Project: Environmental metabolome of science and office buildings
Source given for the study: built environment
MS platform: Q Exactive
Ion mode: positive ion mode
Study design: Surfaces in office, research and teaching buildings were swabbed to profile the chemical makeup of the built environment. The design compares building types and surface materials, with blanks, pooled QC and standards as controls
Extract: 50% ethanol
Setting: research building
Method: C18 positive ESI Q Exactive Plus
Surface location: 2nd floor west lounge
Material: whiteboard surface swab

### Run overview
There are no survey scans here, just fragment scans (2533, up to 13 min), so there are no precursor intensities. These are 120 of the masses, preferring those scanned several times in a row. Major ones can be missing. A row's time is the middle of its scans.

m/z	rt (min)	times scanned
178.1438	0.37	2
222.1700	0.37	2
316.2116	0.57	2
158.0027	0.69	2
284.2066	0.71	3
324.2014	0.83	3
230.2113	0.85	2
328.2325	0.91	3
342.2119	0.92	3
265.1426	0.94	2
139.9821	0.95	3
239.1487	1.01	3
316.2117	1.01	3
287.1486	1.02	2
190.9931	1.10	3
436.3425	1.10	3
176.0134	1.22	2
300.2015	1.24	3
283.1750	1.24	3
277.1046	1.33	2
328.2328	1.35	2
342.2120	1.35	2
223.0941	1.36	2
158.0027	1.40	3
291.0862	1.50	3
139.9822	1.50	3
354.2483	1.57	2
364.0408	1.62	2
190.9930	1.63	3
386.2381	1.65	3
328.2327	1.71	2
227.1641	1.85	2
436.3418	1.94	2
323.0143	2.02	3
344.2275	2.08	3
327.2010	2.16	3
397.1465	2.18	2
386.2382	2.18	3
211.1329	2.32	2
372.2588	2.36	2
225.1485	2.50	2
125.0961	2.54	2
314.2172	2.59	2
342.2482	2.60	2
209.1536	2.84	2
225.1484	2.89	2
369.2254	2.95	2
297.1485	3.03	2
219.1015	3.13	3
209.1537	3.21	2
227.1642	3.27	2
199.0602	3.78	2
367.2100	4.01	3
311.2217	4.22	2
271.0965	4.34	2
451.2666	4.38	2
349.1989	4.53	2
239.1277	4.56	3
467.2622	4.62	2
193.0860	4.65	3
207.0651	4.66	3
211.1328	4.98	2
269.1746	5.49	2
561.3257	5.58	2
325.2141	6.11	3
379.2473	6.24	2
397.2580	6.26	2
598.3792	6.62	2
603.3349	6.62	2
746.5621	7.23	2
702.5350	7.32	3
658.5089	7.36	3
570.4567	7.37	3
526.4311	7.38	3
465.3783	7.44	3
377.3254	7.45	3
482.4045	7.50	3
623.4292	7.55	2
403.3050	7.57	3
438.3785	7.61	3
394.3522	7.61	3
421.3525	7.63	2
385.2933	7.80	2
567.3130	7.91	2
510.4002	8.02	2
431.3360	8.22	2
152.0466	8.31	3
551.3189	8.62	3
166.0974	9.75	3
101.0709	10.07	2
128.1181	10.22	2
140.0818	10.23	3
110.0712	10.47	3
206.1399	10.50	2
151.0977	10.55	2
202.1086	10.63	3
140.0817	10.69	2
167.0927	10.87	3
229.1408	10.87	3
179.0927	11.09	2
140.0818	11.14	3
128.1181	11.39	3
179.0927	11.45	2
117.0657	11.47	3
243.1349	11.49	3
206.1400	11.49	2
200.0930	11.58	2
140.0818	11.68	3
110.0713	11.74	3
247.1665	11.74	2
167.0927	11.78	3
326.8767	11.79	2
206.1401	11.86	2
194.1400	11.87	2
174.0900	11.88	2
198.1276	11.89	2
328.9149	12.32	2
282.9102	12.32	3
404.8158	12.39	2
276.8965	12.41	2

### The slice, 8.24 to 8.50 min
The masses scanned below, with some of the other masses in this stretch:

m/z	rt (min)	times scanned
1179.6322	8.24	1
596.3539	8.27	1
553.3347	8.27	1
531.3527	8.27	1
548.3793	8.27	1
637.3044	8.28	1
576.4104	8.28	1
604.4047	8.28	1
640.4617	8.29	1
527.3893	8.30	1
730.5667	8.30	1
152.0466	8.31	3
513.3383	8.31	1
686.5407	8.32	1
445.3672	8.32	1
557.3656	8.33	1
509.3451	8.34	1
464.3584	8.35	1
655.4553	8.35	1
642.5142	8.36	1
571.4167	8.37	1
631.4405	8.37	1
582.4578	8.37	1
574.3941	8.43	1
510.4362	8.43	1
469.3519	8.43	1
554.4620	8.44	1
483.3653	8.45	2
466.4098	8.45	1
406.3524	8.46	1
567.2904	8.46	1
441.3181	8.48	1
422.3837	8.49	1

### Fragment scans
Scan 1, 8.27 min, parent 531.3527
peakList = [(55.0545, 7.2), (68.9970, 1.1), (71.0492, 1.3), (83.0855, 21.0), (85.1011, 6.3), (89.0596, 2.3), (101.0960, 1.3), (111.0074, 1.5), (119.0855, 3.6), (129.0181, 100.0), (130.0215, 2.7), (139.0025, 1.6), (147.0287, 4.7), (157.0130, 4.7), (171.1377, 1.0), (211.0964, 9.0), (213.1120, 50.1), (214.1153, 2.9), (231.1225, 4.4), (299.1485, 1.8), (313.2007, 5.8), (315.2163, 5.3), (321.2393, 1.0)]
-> C28H51O9+; most likely C28H50O9 as [M+H]+. No structure assigned. (p = 0.85).
Peaks:
55.0545 C4H7+
83.0855 C6H11+
85.1011 C6H13+
129.0181 C5H5O4+
147.0287 C5H7O5+
157.0130 C6H5O5+
211.0964 C11H15O4+
213.1120 C11H17O4+
231.1225 C11H19O5+
313.2007 C17H29O5+
315.2163 C17H31O5+
Possible structures for C28H50O9 [M+H]+ (probability):
CCCCCCOC(=O)CC(CC(=O)OCCCCCCO)(OC(=O)CCC)C(=O)OCCCCCC (in silico), p=12%
not listed, p=88%

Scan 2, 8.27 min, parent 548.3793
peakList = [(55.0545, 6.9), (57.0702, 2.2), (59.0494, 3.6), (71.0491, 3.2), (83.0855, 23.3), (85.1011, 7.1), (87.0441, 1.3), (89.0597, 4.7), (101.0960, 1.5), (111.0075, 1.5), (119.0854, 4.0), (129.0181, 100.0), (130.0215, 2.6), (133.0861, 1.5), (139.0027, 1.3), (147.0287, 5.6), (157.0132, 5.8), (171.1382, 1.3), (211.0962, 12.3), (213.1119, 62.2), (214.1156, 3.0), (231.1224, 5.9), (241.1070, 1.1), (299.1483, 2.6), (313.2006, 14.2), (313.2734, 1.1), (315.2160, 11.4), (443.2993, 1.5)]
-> Elutes with scan 1, and the two masses fit one molecule, C28H50O9, as [M+H]+ there and [M+NH4]+ here. So this ion is probably C28H54NO9+.
Peaks:
55.0545 C4H7+
83.0855 C6H11+
85.1011 C6H13+
89.0597 C4H9O2+
119.0854 C9H11+
129.0181 C5H5O4+
147.0287 C5H7O5+
157.0132 C6H5O5+
211.0962 C11H15O4+
213.1119 C11H17O4+
231.1224 C11H19O5+
313.2006 C17H29O5+
315.2160 C17H31O5+

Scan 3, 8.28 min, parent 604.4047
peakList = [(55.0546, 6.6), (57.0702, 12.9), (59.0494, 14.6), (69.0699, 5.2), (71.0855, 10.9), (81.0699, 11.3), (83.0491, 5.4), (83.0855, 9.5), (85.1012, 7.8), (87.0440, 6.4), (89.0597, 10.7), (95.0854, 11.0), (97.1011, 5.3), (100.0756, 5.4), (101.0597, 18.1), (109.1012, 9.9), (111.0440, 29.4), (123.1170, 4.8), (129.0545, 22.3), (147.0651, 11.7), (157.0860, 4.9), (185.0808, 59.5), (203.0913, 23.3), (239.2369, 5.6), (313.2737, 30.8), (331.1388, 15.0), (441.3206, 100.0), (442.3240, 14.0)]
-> Ion formula probably C31H58NO10+.
Peaks:
55.0546 C4H7+
57.0702 C4H9+
59.0494 C3H7O+
69.0699 C5H9+
71.0855 C5H11+
81.0699 C6H9+
83.0491 C5H7O+
83.0855 C6H11+
85.1012 C6H13+
87.0440 C4H7O2+
89.0597 C4H9O2+
95.0854 C7H11+
97.1011 C7H13+
101.0597 C5H9O2+
109.1012 C8H13+
111.0440 C6H7O2+
123.1170 C9H15+
129.0545 C6H9O3+
147.0651 C6H11O4+
157.0860 C8H13O3+
185.0808 C9H13O4+
203.0913 C9H15O5+
239.2369 C16H31O+
313.2737 C19H37O3+
331.1388 C15H23O8+
441.3206 C25H45O6+

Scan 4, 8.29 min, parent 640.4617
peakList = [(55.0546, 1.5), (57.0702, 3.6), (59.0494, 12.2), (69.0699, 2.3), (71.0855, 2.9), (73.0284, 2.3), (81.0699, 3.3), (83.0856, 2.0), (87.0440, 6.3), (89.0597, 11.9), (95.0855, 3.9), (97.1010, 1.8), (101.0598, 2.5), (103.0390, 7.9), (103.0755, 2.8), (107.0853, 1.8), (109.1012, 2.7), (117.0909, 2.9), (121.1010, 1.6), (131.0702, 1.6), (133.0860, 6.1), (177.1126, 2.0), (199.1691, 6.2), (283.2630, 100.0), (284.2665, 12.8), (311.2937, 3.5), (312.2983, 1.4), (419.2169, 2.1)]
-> [M+NH4]+ of C32H62O11; a weak lead is CCCCCCCCCCCCCCCC(=O)OCCOCCOCCOCCOCCOCCOCCOCC(=O)O or something close to it. (p = 0.64).
Peaks:
59.0494 C3H7O+
87.0440 C4H7O2+
89.0597 C4H9O2+
103.0390 C4H7O3+
133.0860 C6H13O3+
199.1691 C12H23O2+
283.2630 C18H35O2+

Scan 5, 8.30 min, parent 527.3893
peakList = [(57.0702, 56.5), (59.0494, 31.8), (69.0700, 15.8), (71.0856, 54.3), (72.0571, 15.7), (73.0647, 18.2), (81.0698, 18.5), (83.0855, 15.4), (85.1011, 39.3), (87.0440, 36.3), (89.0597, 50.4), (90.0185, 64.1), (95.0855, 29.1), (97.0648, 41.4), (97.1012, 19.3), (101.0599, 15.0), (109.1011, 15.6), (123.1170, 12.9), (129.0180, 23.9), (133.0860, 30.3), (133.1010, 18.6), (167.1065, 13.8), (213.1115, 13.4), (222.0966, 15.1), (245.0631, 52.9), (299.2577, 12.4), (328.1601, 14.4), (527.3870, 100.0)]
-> Small ions: 133.1010 C10H13+, 133.0860 C6H13O3+, 129.0180 C5H5O4+, 123.1170 C9H15+, 109.1011 C8H13+, 101.0599 C5H9O2+, 97.1012 C7H13+, 97.0648 C6H9O+, 95.0855 C7H11+, 89.0597 C4H9O2+, 87.0440 C4H7O2+, 85.1011 C6H13+, 83.0855 C6H11+, 81.0698 C6H9+, 73.0647 C4H9O+, 71.0856 C5H11+, 69.0700 C5H9+, 59.0494 C3H7O+, 57.0702 C4H9+. Often a marker: 133.0860 (polyethylene glycol unit), 89.0597 (polyethylene glycol unit); isomers are possible. Formula: undetermined. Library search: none.

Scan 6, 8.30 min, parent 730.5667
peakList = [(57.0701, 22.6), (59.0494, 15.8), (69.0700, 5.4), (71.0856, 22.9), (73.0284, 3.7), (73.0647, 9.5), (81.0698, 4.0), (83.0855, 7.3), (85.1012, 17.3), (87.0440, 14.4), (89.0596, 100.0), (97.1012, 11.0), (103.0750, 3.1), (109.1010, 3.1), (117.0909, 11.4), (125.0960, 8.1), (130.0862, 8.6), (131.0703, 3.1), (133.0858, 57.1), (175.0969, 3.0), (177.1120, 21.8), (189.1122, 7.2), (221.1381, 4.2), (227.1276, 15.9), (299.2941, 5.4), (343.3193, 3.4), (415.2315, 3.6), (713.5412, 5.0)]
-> Ion formula probably C37H80NO12+. (p = 0.58).
Peaks:
57.0701 C4H9+
59.0494 C3H7O+
69.0700 C5H9+
71.0856 C5H11+
73.0647 C4H9O+
83.0855 C6H11+
85.1012 C6H13+
87.0440 C4H7O2+
89.0596 C4H9O2+
97.1012 C7H13+
117.0909 C6H13O2+
125.0960 C8H13O+
133.0858 C6H13O3+
177.1120 C8H17O4+
189.1122 C9H17O4+
221.1381 C10H21O5+
227.1276 C12H19O4+
299.2941 C19H39O2+
713.5412 C37H77O12+ (loss of NH3)
Possible structures for C37H76O12 [M+NH4]+ (probability):
CCCCCCCCCCCCCCCOCCOCCOCCOCCOCCOCCOCCOCCOCCOCCOCCO, p=50%
not listed, p=50%

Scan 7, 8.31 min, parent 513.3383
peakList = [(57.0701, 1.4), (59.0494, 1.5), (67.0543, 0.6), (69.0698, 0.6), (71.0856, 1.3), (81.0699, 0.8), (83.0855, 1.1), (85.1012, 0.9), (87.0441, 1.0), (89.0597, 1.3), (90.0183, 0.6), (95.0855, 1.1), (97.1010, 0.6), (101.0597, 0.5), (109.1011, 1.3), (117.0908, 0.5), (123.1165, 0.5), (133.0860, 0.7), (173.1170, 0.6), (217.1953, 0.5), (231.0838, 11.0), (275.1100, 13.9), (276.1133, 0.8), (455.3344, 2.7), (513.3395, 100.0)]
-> C26H50NaO8+; most likely C26H50O8 as [M+Na]+. No structure assigned. A better scan would help confirm this. (p = 0.86).
Peaks:
57.0701 C4H9+
59.0494 C3H7O+
67.0543 C5H7+
69.0698 C5H9+
71.0856 C5H11+
81.0699 C6H9+
83.0855 C6H11+
85.1012 C6H13+
87.0441 C4H7O2+
89.0597 C4H9O2+
95.0855 C7H11+
97.1010 C7H13+
109.1011 C8H13+
133.0860 C6H13O3+
173.1170 C9H17O3+
231.0838 C8H16NaO6+
275.1100 C10H20NaO7+
455.3344 C24H48NaO6+ (loss of C2H2O2)
513.3395 C26H50NaO8+ precursor
Possible structures for C26H50O8 [M+Na]+ (probability):
CCCCCCCCCCCCCCCC(=O)OCCOCCOCCOCCOCC(=O)O, p=42%
not listed, p=58%

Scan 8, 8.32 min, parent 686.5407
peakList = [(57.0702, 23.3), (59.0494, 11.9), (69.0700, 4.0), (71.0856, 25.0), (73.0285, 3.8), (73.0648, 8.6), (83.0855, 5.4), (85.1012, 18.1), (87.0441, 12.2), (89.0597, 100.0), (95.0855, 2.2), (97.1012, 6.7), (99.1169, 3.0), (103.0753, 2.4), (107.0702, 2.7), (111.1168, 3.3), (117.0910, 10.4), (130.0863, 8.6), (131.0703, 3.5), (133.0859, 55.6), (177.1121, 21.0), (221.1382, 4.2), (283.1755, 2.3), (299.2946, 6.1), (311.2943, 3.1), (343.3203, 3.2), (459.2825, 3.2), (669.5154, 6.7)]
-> [M+NH4]+ of C35H72O11; a weak lead is CCCCCCCCCCCCCCCOCCOCCOCCOCCOCCOCCOCCOCCOCCOCCO or something close to it. (p = 0.52). Class: Organooxygen compounds.
Peaks:
57.0702 C4H9+
59.0494 C3H7O+
71.0856 C5H11+
73.0648 C4H9O+
83.0855 C6H11+
85.1012 C6H13+
87.0441 C4H7O2+
89.0597 C4H9O2+
97.1012 C7H13+
117.0910 C6H13O2+
133.0859 C6H13O3+
177.1121 C8H17O4+
221.1382 C10H21O5+
299.2946 C19H39O2+
669.5154 C35H73O11+ (loss of NH3)
Possible structures for C35H72O11 [M+NH4]+ (probability):
CCCCCCCCCCCCCCCOCCOCCOCCOCCOCCOCCOCCOCCOCCOCCO, p=40%
not listed, p=60%

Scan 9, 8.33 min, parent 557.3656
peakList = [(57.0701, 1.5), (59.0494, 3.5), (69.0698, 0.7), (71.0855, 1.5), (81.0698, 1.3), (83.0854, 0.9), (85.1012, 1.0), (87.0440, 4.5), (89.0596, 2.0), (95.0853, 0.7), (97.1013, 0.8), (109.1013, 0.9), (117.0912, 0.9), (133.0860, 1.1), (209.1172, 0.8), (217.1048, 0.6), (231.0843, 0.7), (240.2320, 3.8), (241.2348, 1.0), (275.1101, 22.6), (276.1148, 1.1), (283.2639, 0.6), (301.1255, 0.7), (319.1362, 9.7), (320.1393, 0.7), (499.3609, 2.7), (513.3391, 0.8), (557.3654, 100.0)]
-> [M+Na]+ of C28H54O9; probably CCCCCCCCCCCCCCCC(=O)OCCOCCOCCOCCOCCOCC(=O)O or a near isomer. (p = 0.71).
Peaks:
57.0701 C4H9+
59.0494 C3H7O+
71.0855 C5H11+
81.0698 C6H9+
83.0854 C6H11+
85.1012 C6H13+
87.0440 C4H7O2+
89.0596 C4H9O2+
109.1013 C8H13+
133.0860 C6H13O3+
275.1101 C10H20NaO7+
319.1362 C12H24NaO8+
557.3654 C28H54NaO9+ precursor

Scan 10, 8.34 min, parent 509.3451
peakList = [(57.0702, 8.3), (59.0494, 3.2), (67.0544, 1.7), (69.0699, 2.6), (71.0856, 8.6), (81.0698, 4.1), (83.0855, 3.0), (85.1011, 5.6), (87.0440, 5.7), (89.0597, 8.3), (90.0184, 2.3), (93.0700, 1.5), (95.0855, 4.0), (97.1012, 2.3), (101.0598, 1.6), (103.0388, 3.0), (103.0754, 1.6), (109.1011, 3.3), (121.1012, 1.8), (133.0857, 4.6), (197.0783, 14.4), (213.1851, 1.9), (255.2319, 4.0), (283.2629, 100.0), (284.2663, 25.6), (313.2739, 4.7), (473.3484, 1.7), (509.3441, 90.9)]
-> C27H50NaO7+; most likely C27H50O7 as [M+Na]+. No structure assigned. (p = 0.87).
Peaks:
57.0702 C4H9+
71.0856 C5H11+
81.0698 C6H9+
85.1011 C6H13+
87.0440 C4H7O2+
95.0855 C7H11+
197.0783 C8H14NaO4+
255.2319 C16H31O2+
283.2629 C18H35O2+
313.2739 C19H37O3+
509.3441 C27H50NaO7+ precursor

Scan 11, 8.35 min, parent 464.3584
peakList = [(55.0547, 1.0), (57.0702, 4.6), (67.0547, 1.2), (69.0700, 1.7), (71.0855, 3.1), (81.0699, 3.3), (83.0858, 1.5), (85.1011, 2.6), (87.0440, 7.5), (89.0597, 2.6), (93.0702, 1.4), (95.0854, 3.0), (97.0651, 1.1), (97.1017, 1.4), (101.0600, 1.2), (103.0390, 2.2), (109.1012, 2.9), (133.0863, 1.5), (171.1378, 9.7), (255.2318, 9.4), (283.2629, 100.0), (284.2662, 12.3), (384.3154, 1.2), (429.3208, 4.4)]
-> Ion formula probably C24H50NO7+. This spectrum alone may not be enough to confirm it. (p = 0.79).
Peaks:
57.0702 C4H9+
87.0440 C4H7O2+
171.1378 C10H19O2+
255.2318 C16H31O2+
283.2629 C18H35O2+
429.3208 C24H45O6+ (loss of H2O + NH3)
Possible structures for C24H46O7 [M+NH4]+ (probability):
Tetraethylene glycol di(2-ethylhexanoate), CCCCC(CC)C(=O)OCCOCCOCCOCCOC(=O)C(CC)CCCC, p=48%
2-[2-[2-(2-octanoyloxyethoxy)ethoxy]ethoxy]ethyl octanoate, CCCCCCCC(=O)OCCOCCOCCOCCOC(=O)CCCCCCC, p=3%
not listed, p=49%

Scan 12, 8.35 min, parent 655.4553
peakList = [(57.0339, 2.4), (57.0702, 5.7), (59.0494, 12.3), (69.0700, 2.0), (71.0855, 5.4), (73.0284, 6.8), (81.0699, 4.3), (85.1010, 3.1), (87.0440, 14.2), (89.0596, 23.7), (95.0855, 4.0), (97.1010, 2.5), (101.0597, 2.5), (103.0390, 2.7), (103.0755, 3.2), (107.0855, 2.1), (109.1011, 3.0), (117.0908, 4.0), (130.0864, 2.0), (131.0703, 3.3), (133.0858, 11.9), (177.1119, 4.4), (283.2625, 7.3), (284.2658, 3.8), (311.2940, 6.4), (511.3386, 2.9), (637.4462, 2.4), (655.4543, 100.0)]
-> Neutral losses: H2O to 637.4462. Small ions: 133.0858 C6H13O3+, 131.0703 C6H11O3+, 130.0864 C6H12NO2+, 117.0908 C6H13O2+, 109.1011 C8H13+, 107.0855 C8H11+, 103.0755 C5H11O2+, 103.0390 C4H7O3+, 101.0597 C5H9O2+, 97.1010 C7H13+, 95.0855 C7H11+, 89.0596 C4H9O2+, 87.0440 C4H7O2+, 85.1010 C6H13+, 81.0699 C6H9+, 73.0284 C3H5O2+, 71.0855 C5H11+, 69.0700 C5H9+, 59.0494 C3H7O+, 57.0702 C4H9+, 57.0339 C3H5O+. Often a marker: 133.0858 (polyethylene glycol unit), 89.0596 (polyethylene glycol unit); isomers are possible. Formula: undetermined. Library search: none.

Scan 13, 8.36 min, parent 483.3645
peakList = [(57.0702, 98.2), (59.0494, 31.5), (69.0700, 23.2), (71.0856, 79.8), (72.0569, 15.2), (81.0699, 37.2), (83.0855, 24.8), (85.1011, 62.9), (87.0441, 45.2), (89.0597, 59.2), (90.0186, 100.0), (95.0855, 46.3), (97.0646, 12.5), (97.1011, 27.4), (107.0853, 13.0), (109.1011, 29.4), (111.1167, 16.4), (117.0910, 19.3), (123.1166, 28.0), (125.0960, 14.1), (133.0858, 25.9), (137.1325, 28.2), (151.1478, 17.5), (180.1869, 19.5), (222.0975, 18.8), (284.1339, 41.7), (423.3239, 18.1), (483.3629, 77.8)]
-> Small ions: 151.1478 C11H19+, 137.1325 C10H17+, 133.0858 C6H13O3+, 125.0960 C8H13O+, 123.1166 C9H15+, 117.0910 C6H13O2+, 111.1167 C8H15+, 109.1011 C8H13+, 107.0853 C8H11+, 97.1011 C7H13+, 97.0646 C6H9O+, 95.0855 C7H11+, 89.0597 C4H9O2+, 87.0441 C4H7O2+, 85.1011 C6H13+, 83.0855 C6H11+, 81.0699 C6H9+, 71.0856 C5H11+, 69.0700 C5H9+, 59.0494 C3H7O+, 57.0702 C4H9+. Often a marker: 133.0858 (polyethylene glycol unit), 89.0597 (polyethylene glycol unit); isomers are possible. Formula: undetermined. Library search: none.

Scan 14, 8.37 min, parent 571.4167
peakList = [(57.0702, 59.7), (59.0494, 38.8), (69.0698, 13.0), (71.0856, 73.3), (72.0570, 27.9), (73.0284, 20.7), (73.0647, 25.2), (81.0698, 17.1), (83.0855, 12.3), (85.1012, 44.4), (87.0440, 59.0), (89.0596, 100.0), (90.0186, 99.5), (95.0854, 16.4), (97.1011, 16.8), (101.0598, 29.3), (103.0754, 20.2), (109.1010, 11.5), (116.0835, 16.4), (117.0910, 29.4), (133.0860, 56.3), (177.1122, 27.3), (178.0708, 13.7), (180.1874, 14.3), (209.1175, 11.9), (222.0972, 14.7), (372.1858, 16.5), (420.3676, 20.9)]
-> Ion formula probably C30H60NaO8+. This spectrum alone may not be enough to confirm it. (p = 0.53).
Peaks:
57.0702 C4H9+
59.0494 C3H7O+
69.0698 C5H9+
71.0856 C5H11+
73.0284 C3H5O2+
73.0647 C4H9O+
81.0698 C6H9+
83.0855 C6H11+
85.1012 C6H13+
87.0440 C4H7O2+
95.0854 C7H11+
97.1011 C7H13+
101.0598 C5H9O2+
103.0754 C5H11O2+
109.1010 C8H13+
117.0910 C6H13O2+
209.1175 C12H17O3+

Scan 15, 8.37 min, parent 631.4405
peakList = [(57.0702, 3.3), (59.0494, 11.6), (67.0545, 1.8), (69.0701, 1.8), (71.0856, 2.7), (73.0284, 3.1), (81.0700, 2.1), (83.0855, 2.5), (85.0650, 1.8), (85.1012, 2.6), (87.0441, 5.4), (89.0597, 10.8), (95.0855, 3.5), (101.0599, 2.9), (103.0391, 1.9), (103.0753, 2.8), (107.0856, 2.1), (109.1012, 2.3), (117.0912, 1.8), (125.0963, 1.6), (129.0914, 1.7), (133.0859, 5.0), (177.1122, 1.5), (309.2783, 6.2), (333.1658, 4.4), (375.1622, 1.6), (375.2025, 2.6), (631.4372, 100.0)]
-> Ion formula probably C32H64NaO10+. Another ion of the same compound would help confirm this. (p = 0.50).
Peaks:
57.0702 C4H9+
59.0494 C3H7O+
67.0545 C5H7+
69.0701 C5H9+
71.0856 C5H11+
73.0284 C3H5O2+
81.0700 C6H9+
83.0855 C6H11+
85.0650 C5H9O+
85.1012 C6H13+
87.0441 C4H7O2+
89.0597 C4H9O2+
95.0855 C7H11+
101.0599 C5H9O2+
103.0391 C4H7O3+
103.0753 C5H11O2+
107.0856 C8H11+
109.1012 C8H13+
117.0912 C6H13O2+
125.0963 C8H13O+
129.0914 C7H13O2+
133.0859 C6H13O3+
177.1122 C8H17O4+
309.2783 C20H37O2+
375.1622 C15H28NaO9+
631.4372 C32H64NaO10+ precursor

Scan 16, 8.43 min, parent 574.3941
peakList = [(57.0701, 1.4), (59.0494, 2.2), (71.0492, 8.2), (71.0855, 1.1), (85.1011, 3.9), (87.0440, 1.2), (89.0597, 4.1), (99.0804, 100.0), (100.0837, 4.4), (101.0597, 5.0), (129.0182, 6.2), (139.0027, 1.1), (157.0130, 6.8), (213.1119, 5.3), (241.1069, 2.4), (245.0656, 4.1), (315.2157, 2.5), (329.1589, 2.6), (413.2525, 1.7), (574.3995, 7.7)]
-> Candidate ion formulas, none certain: C30H56NO9+ 0.75. If C30H56NO9+: peaks explained: 245.0656 C10H13O7+, 213.1119 C11H17O4+, 157.0130 C6H5O5+, 129.0182 C5H5O4+, 101.0597 C5H9O2+, 99.0804 C6H11O+, 89.0597 C4H9O2+, 71.0492 C4H7O+. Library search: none.

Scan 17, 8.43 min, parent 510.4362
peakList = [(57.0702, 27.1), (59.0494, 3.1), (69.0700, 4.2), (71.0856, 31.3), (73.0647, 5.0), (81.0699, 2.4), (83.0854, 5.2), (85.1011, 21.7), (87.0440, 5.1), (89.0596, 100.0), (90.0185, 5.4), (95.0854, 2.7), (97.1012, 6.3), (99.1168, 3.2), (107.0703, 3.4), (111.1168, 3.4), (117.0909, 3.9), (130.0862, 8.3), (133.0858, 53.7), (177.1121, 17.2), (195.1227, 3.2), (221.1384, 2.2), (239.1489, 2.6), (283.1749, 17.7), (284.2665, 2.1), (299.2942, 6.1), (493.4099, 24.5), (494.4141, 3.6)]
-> [M+NH4]+ of C27H56O7; a weak lead is CCCCCCCCCCCCCCCOCCOCCOCCOCCOCCOCCO or something close to it. (p = 0.55). Class: Organooxygen compounds.
Peaks:
57.0702 C4H9+
69.0700 C5H9+
71.0856 C5H11+
73.0647 C4H9O+
83.0854 C6H11+
85.1011 C6H13+
87.0440 C4H7O2+
97.1012 C7H13+
283.1749 C12H27O7+
493.4099 C27H57O7+ (loss of NH3)

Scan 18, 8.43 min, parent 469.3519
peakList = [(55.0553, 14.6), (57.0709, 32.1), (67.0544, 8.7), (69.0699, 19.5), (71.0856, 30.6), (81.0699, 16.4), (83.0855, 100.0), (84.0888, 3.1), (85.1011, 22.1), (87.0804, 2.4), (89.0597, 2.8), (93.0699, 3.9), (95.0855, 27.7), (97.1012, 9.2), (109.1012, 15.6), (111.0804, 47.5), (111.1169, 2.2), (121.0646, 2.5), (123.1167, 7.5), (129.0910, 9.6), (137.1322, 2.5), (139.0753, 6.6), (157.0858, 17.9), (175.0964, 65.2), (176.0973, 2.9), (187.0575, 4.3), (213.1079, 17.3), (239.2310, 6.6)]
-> Ion formula probably C27H49O6+. (p = 0.88).
Peaks:
67.0544 C5H7+
69.0699 C5H9+
71.0856 C5H11+
81.0699 C6H9+
83.0855 C6H11+
85.1011 C6H13+
95.0855 C7H11+
97.1012 C7H13+
109.1012 C8H13+
111.0804 C7H11O+
123.1167 C9H15+
129.0910 C7H13O2+
139.0753 C8H11O2+
157.0858 C8H13O3+
175.0964 C8H15O4+

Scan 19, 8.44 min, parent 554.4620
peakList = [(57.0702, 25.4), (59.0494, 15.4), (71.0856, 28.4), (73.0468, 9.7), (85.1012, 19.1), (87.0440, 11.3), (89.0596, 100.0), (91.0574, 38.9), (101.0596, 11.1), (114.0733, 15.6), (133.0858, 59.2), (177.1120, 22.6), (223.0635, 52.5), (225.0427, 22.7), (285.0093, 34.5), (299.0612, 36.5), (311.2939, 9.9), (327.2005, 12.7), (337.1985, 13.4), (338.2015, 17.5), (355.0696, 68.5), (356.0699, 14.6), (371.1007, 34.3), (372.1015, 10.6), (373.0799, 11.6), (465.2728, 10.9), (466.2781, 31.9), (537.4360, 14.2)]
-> C29H64NO8+; most likely C29H60O8 as [M+NH4]+. No structure assigned.

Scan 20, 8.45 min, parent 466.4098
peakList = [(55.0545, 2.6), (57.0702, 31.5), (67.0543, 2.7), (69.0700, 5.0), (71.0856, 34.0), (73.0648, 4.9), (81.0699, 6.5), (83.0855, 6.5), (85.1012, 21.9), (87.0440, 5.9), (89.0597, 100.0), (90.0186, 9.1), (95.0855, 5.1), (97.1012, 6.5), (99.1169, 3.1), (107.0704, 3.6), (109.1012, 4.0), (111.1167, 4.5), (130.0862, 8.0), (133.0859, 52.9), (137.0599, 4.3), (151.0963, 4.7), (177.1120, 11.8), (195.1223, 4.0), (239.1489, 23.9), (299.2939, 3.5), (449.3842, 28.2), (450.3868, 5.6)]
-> [M+NH4]+ of C25H52O6; a weak lead is CCCCCCCCCCCCCCCOCCOCCOCCOCCOCCO or something close to it. (p = 0.53). Class: Organooxygen compounds.
Peaks:
57.0702 C4H9+
69.0700 C5H9+
71.0856 C5H11+
73.0648 C4H9O+
81.0699 C6H9+
83.0855 C6H11+
85.1012 C6H13+
87.0440 C4H7O2+
95.0855 C7H11+
97.1012 C7H13+
109.1012 C8H13+
111.1167 C8H15+
137.0599 C8H9O2+
151.0963 C6H15O4+
239.1489 C10H23O6+
449.3842 C25H53O6+ (loss of NH3)

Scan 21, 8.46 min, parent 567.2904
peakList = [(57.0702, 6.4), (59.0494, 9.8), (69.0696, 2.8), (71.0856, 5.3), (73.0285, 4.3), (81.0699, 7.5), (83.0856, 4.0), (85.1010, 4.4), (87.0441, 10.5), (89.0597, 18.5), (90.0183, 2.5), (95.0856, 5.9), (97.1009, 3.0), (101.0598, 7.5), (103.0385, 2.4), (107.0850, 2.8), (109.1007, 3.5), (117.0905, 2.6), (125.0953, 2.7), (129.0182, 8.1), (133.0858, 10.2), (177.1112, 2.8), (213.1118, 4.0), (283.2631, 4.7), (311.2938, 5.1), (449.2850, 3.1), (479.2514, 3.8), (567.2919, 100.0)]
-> Small ions: 133.0858 C6H13O3+, 129.0182 C5H5O4+, 109.1007 C8H13+, 107.0850 C8H11+, 103.0385 C4H7O3+, 101.0598 C5H9O2+, 97.1009 C7H13+, 95.0856 C7H11+, 89.0597 C4H9O2+, 87.0441 C4H7O2+, 85.1010 C6H13+, 83.0856 C6H11+, 81.0699 C6H9+, 73.0285 C3H5O2+, 71.0856 C5H11+, 69.0696 C5H9+, 59.0494 C3H7O+, 57.0702 C4H9+. Often a marker: 133.0858 (polyethylene glycol unit), 89.0597 (polyethylene glycol unit); isomers are possible. Candidate ion formulas, none certain: C28H43N2O10+ 0.40. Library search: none.

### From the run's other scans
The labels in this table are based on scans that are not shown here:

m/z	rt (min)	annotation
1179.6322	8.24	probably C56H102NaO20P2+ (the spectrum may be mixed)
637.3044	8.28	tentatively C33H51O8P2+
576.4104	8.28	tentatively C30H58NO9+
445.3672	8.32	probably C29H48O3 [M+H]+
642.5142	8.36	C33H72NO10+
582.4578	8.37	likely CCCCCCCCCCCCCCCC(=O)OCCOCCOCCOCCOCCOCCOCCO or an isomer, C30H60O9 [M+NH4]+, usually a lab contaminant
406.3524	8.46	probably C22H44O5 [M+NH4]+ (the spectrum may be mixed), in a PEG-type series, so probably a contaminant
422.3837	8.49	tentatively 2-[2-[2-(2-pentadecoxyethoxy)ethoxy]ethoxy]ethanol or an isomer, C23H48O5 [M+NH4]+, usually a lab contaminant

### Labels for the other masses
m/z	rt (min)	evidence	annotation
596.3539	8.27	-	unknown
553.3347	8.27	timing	probably [M+Na]+ of the molecule that gives 531.3527 (C28H50O9)
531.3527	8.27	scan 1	probably C28H50O9 [M+H]+
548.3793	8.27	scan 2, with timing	probably [M+NH4]+ of the molecule that gives 531.3527 (C28H50O9)
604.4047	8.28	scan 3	tentatively C31H58NO10+
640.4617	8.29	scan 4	tentatively CCCCCCCCCCCCCCCC(=O)OCCOCCOCCOCCOCCOCCOCCOCC(=O)O or an isomer, C32H62O11 [M+NH4]+, usually a lab contaminant
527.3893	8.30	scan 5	unknown
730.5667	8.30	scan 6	tentatively C37H80NO12+
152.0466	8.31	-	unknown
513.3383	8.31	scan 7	probably C26H50O8 [M+Na]+
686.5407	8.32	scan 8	tentatively CCCCCCCCCCCCCCCOCCOCCOCCOCCOCCOCCOCCOCCOCCOCCO or an isomer, C35H72O11 [M+NH4]+, usually a lab contaminant
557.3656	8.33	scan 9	likely CCCCCCCCCCCCCCCC(=O)OCCOCCOCCOCCOCCOCC(=O)O or an isomer, C28H54O9 [M+Na]+, usually a lab contaminant
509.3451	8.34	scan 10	probably C27H50O7 [M+Na]+
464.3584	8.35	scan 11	tentatively C24H50NO7+
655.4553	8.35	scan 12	unknown
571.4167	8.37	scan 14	tentatively C30H60NaO8+
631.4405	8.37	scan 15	tentatively C32H64NaO10+
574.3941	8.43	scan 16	unknown
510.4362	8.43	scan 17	tentatively CCCCCCCCCCCCCCCOCCOCCOCCOCCOCCOCCO or an isomer, C27H56O7 [M+NH4]+, usually a lab contaminant
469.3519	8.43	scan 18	tentatively C27H49O6+
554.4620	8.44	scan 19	probably C29H60O8 [M+NH4]+
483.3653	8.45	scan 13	unknown
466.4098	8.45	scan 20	tentatively CCCCCCCCCCCCCCCOCCOCCOCCOCCOCCO or an isomer, C25H52O6 [M+NH4]+, usually a lab contaminant
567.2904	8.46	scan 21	unknown
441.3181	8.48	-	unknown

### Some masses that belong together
- At 8.27 min, 3 masses probably come from one molecule, C28H50O9: 531.3527 [M+H]+, 553.3347 [M+Na]+ and 548.3793 [M+NH4]+.